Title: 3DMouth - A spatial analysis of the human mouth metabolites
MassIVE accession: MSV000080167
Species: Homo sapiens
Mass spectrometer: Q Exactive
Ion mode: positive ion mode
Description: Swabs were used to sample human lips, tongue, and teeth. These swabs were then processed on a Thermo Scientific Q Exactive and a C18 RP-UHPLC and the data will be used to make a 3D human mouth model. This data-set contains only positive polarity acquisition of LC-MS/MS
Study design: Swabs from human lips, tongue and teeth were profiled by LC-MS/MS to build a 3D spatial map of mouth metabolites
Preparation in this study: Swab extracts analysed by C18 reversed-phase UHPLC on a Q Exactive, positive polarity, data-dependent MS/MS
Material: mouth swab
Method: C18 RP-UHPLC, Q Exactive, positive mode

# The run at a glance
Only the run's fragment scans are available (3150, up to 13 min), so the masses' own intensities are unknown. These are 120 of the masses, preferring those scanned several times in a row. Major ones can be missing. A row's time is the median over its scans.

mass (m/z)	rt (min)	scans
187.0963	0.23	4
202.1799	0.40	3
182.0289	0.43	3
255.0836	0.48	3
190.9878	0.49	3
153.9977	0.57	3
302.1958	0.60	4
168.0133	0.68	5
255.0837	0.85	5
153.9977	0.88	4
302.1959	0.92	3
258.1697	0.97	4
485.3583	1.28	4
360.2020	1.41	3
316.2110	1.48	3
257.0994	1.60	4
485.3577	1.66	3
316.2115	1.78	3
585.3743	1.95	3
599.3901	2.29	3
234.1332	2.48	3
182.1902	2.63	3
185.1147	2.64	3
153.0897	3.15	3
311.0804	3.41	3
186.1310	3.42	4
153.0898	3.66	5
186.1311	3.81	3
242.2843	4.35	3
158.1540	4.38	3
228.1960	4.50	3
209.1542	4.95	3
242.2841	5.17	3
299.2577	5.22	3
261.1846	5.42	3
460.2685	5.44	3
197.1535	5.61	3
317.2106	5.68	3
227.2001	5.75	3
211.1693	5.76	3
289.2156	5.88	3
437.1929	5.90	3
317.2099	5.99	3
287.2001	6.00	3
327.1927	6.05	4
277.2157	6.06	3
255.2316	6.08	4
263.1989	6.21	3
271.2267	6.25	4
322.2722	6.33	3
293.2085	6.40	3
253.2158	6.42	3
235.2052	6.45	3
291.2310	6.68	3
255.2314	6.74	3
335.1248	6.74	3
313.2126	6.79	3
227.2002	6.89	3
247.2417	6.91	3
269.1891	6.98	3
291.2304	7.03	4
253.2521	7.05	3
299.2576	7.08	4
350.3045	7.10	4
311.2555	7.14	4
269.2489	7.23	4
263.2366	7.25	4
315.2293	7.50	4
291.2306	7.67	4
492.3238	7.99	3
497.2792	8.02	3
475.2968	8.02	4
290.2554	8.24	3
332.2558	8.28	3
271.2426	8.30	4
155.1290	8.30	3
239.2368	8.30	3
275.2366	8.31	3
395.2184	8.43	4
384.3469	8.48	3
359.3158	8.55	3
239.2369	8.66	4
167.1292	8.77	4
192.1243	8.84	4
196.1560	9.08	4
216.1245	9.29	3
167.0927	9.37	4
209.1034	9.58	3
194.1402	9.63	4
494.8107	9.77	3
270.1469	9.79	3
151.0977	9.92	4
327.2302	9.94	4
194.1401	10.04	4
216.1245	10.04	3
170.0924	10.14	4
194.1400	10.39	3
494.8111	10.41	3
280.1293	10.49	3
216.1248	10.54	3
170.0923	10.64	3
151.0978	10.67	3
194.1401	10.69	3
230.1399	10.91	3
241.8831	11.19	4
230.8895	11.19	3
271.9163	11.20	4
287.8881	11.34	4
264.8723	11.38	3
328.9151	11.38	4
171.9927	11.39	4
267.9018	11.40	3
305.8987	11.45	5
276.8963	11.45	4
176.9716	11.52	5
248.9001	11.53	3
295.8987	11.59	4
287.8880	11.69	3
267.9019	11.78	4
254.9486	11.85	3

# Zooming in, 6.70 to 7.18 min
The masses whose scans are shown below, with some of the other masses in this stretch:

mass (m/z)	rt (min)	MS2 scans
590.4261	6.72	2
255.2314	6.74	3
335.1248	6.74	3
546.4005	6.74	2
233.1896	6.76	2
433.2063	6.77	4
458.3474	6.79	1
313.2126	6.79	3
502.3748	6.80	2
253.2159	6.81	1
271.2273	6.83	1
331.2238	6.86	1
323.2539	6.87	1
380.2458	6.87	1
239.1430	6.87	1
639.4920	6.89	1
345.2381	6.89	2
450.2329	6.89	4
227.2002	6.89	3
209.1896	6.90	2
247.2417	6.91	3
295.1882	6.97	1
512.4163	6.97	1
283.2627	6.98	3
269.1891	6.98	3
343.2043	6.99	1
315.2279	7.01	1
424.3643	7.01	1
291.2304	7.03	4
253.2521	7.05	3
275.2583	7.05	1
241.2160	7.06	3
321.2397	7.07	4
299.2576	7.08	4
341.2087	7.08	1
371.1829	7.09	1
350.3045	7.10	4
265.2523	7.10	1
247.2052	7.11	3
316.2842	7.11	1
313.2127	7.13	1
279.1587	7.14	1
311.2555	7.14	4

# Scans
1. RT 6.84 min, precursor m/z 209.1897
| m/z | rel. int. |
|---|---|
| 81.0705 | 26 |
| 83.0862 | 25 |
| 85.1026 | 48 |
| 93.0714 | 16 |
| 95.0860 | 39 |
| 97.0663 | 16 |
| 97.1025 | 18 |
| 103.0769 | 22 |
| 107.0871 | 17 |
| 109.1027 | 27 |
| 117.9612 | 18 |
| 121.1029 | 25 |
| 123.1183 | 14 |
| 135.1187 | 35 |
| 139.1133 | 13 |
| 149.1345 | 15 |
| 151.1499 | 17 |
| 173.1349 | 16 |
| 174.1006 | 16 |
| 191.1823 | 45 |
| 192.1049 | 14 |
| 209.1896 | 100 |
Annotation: The ion is C14H25O+.

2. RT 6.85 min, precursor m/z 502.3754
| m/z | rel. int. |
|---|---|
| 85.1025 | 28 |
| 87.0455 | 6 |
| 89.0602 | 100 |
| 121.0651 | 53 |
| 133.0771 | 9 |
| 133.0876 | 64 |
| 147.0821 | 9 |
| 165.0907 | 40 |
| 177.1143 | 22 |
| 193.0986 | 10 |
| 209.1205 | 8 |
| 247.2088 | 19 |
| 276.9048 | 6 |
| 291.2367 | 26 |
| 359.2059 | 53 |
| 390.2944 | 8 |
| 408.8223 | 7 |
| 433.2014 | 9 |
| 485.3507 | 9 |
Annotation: Ion formula probably C27H52NO7+. This ion alone may not settle the call.
Peak formulas, by exact mass:
- 121.0651 C8H9O+
- 165.0907 C10H13O2+
- 359.2059 C18H31O7+ (loss of C9H21N)
- 485.3507 C27H49O7+ (loss of NH3)

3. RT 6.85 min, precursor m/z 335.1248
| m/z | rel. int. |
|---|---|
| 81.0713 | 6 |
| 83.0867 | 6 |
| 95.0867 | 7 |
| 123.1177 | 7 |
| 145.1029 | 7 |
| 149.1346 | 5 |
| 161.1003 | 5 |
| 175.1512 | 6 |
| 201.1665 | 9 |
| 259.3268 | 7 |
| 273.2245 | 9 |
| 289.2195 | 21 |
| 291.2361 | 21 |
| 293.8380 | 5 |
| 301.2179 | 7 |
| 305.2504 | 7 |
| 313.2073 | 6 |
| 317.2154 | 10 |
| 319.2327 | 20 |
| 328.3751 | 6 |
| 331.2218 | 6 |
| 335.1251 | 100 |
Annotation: Low-mass fragments fit 123.1177 C9H15+, 95.0867 C7H11+, 83.0867 C6H11+.

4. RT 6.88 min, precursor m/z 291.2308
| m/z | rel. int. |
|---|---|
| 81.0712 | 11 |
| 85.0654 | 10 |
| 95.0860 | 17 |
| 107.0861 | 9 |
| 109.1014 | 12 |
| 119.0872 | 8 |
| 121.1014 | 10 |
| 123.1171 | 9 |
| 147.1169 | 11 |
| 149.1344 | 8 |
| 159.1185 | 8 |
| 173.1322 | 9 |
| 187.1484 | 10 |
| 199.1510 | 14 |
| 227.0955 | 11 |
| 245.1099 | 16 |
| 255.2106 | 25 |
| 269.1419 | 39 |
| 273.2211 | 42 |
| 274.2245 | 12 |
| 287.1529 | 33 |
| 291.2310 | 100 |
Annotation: The ion is C19H31O2+. A better scan would help confirm this.

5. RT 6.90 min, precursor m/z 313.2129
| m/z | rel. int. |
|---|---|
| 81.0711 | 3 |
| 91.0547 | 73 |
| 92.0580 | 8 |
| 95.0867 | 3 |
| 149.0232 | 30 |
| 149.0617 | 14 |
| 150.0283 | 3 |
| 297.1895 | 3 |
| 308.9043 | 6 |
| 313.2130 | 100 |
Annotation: Ion C19H30NaO2+, likely [M+Na]+ of C19H30O2; structure open. This ion alone may not settle the call.
Peak formulas, by exact mass:
- 91.0547 C7H7+
- 313.2130 C19H30NaO2+ precursor

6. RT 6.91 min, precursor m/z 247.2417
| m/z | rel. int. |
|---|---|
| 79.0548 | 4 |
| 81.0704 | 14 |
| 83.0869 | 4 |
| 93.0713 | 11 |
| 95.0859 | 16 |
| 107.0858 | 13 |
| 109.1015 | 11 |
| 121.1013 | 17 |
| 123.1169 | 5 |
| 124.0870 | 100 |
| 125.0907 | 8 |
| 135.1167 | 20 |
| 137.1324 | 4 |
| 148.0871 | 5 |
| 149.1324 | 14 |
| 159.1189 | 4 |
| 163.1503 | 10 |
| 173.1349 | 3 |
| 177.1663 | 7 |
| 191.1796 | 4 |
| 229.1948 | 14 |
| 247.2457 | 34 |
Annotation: The ion is C18H31+.

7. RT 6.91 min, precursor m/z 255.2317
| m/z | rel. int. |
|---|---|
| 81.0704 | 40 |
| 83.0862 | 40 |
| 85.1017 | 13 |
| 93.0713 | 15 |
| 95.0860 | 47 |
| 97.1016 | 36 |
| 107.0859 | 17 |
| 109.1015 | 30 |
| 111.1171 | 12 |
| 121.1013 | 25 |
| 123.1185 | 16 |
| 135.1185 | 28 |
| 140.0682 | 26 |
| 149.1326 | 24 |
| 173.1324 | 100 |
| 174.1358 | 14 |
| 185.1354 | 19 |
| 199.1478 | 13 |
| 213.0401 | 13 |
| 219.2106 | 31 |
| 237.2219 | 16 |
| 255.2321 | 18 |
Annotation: The ion is C16H31O2+.

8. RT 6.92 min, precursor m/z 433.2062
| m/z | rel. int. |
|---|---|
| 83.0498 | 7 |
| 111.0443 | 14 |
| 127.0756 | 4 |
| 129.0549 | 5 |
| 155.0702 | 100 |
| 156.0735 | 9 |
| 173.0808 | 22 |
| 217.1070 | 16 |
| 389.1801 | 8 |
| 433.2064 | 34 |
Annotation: [M+H]+ of C20H32O10; best candidate, uncertain: 1,4,7,14,17,20-hexaoxacyclohexacosane-8,13,21,26-tetrone, O=C1CCCCC(=O)OCCOCCOC(=O)CCCCC(=O)OCCOCCO1. Class: Carboxylic acids and derivatives.
Peak formulas, by exact mass:
- 83.0498 C5H7O+
- 111.0443 C6H7O2+
- 127.0756 C7H11O2+
- 129.0549 C6H9O3+
- 155.0702 C8H11O3+
- 173.0808 C8H13O4+
- 217.1070 C10H17O5+
- 389.1801 C18H29O9+ (loss of C2H4O)
- 433.2064 C20H33O10+ precursor
Ranked candidates for C20H32O10 [M+H]+:
- 0.67 1,4,7,14,17,20-hexaoxacyclohexacosane-8,13,21,26-tetrone, O=C1CCCCC(=O)OCCOCCOC(=O)CCCCC(=O)OCCOCCO1
- 0.33 other

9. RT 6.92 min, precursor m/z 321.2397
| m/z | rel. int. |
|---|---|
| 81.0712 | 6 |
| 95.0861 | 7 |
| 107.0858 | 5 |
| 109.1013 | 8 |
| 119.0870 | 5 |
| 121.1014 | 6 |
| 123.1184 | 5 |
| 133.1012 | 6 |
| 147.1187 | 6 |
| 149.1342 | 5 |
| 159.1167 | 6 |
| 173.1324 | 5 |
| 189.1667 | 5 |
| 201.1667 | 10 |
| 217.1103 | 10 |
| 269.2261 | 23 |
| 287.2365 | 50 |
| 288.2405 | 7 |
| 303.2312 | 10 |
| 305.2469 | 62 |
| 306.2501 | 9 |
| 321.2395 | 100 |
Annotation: Ion formula probably C18H34NaO3+.

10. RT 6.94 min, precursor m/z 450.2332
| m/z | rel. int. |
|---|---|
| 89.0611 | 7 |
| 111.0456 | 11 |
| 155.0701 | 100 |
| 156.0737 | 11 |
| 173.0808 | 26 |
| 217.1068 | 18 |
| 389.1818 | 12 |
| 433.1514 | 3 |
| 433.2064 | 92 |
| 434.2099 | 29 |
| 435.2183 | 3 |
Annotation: [M+NH4]+ of C20H32O10, probably 1,4,7,14,17,20-hexaoxacyclohexacosane-8,13,21,26-tetrone, O=C1CCCCC(=O)OCCOCCOC(=O)CCCCC(=O)OCCOCCO1. Class: Carboxylic acids and derivatives.
Peak formulas, by exact mass:
- 155.0701 C8H11O3+
- 173.0808 C8H13O4+
- 217.1068 C10H17O5+
- 389.1818 C18H29O9+ (loss of C2H7NO)
- 433.2064 C20H33O10+ (loss of NH3)
Ranked candidates for C20H32O10 [M+NH4]+:
- 0.74 1,4,7,14,17,20-hexaoxacyclohexacosane-8,13,21,26-tetrone, O=C1CCCCC(=O)OCCOCCOC(=O)CCCCC(=O)OCCOCCO1
- 0.26 other

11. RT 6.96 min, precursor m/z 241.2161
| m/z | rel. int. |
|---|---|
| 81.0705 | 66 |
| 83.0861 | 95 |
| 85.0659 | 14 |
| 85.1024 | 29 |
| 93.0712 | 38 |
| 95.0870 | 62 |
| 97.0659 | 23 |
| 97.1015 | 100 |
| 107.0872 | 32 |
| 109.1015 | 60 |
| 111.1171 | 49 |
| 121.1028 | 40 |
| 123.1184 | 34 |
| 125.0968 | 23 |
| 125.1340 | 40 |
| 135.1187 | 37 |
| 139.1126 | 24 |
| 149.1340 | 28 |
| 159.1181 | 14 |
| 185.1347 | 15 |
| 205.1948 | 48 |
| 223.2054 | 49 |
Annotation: Neutral losses: H2O to 223.2054, 2 H2O to 205.1948. Low-mass fragments fit 139.1126 C9H15O+, 125.0968 C8H13O+, 111.1171 C8H15+, 109.1015 C8H13+, 97.1015 C7H13+, 97.0659 C6H9O+, 85.1024 C6H13+, 85.0659 C5H9O+, 83.0861 C6H11+, 81.0705 C6H9+.

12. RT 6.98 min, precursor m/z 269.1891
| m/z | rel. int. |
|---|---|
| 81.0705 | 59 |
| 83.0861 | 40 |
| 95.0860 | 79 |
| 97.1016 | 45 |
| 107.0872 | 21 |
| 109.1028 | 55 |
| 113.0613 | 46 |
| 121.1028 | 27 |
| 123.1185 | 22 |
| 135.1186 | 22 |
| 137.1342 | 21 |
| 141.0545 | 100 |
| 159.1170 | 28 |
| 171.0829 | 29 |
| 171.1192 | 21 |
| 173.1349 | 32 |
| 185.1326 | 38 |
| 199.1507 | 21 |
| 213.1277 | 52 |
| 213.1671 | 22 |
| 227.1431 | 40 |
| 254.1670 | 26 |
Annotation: Neutral losses: C3H6 to 227.1431, C4H8 to 213.1277. Low-mass fragments fit 159.1170 C12H15+, 97.1016 C7H13+, 95.0860 C7H11+, 83.0861 C6H11+, 81.0705 C6H9+.

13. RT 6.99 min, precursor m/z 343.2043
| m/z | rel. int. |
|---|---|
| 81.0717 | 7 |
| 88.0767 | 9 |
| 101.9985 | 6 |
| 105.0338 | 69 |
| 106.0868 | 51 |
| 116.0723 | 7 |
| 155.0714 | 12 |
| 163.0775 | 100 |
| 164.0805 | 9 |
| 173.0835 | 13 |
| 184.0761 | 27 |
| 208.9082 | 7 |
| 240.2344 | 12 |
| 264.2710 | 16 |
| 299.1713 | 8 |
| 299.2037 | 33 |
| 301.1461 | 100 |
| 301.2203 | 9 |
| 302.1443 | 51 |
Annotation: Low-mass fragments fit 155.0714 C8H11O3+, 106.0868 C4H12NO2+, 88.0767 C4H10NO+.

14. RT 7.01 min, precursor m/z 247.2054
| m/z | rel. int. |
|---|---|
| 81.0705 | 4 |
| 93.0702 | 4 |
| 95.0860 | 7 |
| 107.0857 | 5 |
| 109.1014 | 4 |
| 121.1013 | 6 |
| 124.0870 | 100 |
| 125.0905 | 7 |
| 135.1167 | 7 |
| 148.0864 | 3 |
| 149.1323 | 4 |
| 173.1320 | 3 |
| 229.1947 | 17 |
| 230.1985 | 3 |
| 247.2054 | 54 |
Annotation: The ion is C17H27O+. A better scan would help confirm this.

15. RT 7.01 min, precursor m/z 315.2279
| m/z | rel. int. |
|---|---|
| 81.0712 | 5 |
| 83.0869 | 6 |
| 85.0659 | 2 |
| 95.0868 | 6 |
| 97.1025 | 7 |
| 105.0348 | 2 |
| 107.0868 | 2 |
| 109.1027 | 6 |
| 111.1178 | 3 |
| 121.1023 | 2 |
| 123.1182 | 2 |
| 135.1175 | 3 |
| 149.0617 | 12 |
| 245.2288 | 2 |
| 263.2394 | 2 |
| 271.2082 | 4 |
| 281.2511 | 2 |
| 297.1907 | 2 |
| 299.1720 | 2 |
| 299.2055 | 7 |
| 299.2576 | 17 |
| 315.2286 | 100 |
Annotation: Ion formula probably C19H32NaO2+. This ion alone may not settle the call.

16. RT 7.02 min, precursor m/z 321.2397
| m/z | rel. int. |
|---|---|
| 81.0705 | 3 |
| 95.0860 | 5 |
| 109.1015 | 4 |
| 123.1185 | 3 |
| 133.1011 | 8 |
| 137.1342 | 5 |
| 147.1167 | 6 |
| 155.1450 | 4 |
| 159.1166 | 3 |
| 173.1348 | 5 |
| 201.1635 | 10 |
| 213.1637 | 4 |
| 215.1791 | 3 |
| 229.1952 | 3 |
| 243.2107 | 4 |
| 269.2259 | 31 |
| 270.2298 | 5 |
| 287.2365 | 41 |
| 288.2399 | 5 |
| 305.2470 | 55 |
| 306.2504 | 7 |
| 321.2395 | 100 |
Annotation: Ion formula probably C18H34NaO3+.

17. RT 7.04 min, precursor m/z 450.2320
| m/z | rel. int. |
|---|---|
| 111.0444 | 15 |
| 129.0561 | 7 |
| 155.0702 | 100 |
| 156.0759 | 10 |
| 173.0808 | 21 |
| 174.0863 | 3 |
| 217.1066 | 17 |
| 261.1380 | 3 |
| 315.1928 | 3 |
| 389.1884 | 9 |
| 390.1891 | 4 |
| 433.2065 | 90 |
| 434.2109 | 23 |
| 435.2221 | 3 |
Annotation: [M+NH4]+ of C20H32O10, probably 1,4,7,14,17,20-hexaoxacyclohexacosane-8,13,21,26-tetrone, O=C1CCCCC(=O)OCCOCCOC(=O)CCCCC(=O)OCCOCCO1. Class: Carboxylic acids and derivatives.
Peak formulas, by exact mass:
- 111.0444 C6H7O2+
- 155.0702 C8H11O3+
- 173.0808 C8H13O4+
- 217.1066 C10H17O5+
- 433.2065 C20H33O10+ (loss of NH3)
Ranked candidates for C20H32O10 [M+NH4]+:
- 0.73 1,4,7,14,17,20-hexaoxacyclohexacosane-8,13,21,26-tetrone, O=C1CCCCC(=O)OCCOCCOC(=O)CCCCC(=O)OCCOCCO1
- 0.27 other

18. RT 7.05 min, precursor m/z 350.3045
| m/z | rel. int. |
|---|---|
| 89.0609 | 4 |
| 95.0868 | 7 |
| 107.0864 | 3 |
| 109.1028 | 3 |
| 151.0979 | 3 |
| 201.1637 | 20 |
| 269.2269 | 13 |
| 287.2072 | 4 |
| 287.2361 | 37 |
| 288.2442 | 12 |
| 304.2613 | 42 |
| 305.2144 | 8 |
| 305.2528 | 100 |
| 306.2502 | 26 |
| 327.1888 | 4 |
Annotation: Ion formula probably C22H40NO2+. A better scan would help confirm this.

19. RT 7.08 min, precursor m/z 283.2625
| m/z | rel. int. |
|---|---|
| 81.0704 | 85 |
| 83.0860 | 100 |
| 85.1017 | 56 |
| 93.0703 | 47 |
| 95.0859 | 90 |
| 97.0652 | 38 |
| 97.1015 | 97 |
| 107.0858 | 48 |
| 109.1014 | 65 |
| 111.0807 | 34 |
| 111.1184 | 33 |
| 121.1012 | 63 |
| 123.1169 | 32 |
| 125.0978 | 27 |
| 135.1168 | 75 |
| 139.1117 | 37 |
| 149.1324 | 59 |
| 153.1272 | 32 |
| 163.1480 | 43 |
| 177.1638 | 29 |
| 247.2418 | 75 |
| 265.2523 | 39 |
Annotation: Ion C18H35O2+, likely [M+H]+ of C18H34O2; structure open.
Peak formulas, by exact mass:
- 81.0704 C6H9+
- 83.0860 C6H11+
- 85.1017 C6H13+ (loss of C12H22O2)
- 93.0703 C7H9+
- 95.0859 C7H11+ (loss of C11H24O2)
- 97.0652 C6H9O+ (loss of C12H26O)
- 97.1015 C7H13+ (loss of C11H22O2)
- 107.0858 C8H11+
- 109.1014 C8H13+ (loss of C10H22O2)
- 111.0807 C7H11O+ (loss of C11H24O)
- 121.1012 C9H13+
- 123.1169 C9H15+ (loss of C9H20O2)
- 135.1168 C10H15+
- 139.1117 C9H15O+ (loss of C9H20O)
- 149.1324 C11H17+
- 153.1272 C10H17O+ (loss of C8H18O)
- 247.2418 C18H31+ (loss of 2 H2O)
- 265.2523 C18H33O+ (loss of H2O)

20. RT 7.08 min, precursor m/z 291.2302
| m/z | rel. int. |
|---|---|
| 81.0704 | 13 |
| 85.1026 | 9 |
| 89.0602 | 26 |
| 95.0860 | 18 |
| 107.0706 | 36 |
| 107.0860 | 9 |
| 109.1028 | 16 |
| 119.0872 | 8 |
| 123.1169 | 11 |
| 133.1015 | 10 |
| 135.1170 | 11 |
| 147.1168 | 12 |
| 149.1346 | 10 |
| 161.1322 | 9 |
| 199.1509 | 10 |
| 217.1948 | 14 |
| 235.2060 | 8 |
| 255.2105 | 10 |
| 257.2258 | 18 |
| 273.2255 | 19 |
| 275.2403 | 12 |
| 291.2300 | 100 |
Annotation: Neutral losses: 2 H2O to 255.2105. Low-mass fragments fit 161.1322 C12H17+, 147.1168 C11H15+, 135.1170 C10H15+, 123.1169 C9H15+, 107.0706 C4H11O3+, 95.0860 C7H11+, 89.0602 C4H9O2+, 81.0704 C6H9+. Possible markers: 89.0602 (polyethylene glycol unit).

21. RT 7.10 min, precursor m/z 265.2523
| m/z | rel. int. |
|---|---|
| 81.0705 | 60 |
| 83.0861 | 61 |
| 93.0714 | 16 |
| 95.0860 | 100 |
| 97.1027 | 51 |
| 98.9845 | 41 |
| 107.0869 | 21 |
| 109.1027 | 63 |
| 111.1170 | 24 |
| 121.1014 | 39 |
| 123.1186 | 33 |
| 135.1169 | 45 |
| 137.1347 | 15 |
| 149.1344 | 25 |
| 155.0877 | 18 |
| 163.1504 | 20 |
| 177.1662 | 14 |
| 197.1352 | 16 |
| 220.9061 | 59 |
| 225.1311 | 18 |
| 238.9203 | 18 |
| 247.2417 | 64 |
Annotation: Neutral losses: H2O to 247.2417. Low-mass fragments fit 135.1169 C10H15+, 121.1014 C9H13+, 111.1170 C8H15+, 95.0860 C7H11+, 83.0861 C6H11+, 81.0705 C6H9+.

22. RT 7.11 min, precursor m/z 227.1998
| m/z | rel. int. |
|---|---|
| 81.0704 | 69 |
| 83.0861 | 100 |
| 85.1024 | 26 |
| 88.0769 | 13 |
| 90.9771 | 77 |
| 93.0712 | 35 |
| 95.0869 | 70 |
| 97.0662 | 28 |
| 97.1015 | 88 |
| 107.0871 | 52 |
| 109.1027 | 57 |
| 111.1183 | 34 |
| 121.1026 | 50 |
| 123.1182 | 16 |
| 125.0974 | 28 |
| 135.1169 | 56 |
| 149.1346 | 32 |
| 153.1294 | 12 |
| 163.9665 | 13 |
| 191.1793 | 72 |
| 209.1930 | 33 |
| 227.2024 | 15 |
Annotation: Ion C14H27O2+, likely [M+H]+ of C14H26O2; structure open. A better scan would help confirm this.
Peak formulas, by exact mass:
- 81.0704 C6H9+ (loss of C8H18O2)
- 83.0861 C6H11+ (loss of C8H16O2)
- 85.1024 C6H13+ (loss of C8H14O2)
- 93.0712 C7H9+
- 95.0869 C7H11+ (loss of C7H16O2)
- 97.1015 C7H13+ (loss of C7H14O2)
- 121.1026 C9H13+
- 123.1182 C9H15+ (loss of C5H12O2)
- 125.0974 C8H13O+ (loss of C6H14O)
- 191.1793 C14H23+ (loss of 2 H2O)
- 227.2024 C14H27O2+ precursor

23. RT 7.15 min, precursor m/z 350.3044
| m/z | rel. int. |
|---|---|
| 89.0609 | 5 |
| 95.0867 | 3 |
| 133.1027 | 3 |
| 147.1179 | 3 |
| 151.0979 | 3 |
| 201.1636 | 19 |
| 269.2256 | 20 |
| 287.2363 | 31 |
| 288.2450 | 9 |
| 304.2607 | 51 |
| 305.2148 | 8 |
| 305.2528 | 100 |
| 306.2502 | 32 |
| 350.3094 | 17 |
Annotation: Ion formula probably C22H40NO2+. A better scan would help confirm this.

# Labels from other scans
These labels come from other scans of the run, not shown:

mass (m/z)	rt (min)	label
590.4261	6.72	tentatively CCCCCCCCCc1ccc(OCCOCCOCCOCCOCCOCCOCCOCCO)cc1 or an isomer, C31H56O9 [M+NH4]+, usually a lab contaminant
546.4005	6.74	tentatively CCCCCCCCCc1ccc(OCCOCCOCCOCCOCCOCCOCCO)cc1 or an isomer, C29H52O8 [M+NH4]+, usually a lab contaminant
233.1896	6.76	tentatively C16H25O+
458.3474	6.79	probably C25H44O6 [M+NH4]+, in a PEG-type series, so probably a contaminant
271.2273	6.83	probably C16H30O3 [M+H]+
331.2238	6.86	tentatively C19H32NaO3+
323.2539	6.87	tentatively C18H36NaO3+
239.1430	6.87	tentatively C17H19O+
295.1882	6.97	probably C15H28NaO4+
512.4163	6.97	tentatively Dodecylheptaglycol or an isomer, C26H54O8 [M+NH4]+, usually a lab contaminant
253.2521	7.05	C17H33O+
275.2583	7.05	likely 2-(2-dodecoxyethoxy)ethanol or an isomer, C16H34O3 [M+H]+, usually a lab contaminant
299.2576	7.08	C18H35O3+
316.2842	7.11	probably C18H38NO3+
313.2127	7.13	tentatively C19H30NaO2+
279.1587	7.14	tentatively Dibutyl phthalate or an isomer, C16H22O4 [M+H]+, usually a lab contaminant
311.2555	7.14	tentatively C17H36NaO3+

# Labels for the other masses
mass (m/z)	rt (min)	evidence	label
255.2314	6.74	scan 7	probably C16H31O2+
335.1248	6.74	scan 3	no label
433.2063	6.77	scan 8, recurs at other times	tentatively 1,4,7,14,17,20-hexaoxacyclohexacosane-8,13,21,26-tetrone, C20H32O10 [M+H]+, usually a lab contaminant (perhaps background, or a peak's tail)
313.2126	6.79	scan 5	probably C19H30O2 [M+Na]+
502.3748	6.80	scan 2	tentatively C27H52NO7+, in a PEG-type series, so probably a contaminant
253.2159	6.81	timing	probably [M+H-H2O]+ of the molecule that gives 271.2273 (C16H30O3)
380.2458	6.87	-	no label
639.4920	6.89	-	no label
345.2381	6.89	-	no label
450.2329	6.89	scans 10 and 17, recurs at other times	likely 1,4,7,14,17,20-hexaoxacyclohexacosane-8,13,21,26-tetrone, C20H32O10 [M+NH4]+, usually a lab contaminant (perhaps background, or a peak's tail)
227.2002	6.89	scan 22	probably C14H26O2 [M+H]+
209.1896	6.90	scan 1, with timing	probably [M+H-H2O]+ of the molecule that gives 227.2002 (C14H26O2)
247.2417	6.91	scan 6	probably C18H31+
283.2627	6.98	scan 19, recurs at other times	probably C18H34O2 [M+H]+ (perhaps background, or a peak's tail)
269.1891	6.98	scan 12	no label
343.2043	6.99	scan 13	no label
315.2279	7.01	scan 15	tentatively C19H32NaO2+
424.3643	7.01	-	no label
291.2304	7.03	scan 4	probably C19H31O2+
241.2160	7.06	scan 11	no label
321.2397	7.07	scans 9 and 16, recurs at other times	tentatively C18H34NaO3+ (perhaps background, or a peak's tail)
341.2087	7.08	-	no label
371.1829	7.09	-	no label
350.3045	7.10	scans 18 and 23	tentatively C22H40NO2+
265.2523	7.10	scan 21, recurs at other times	no label (perhaps background, or a peak's tail)
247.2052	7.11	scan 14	probably C17H27O+

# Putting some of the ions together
- At 6.83 min, 2 masses probably come from one molecule, C16H30O3: 271.2273 [M+H]+ and 253.2159 [M+H-H2O]+.
- At 6.89 min, 2 masses probably come from one molecule, C14H26O2: 227.2002 [M+H]+ and 209.1896 [M+H-H2O]+.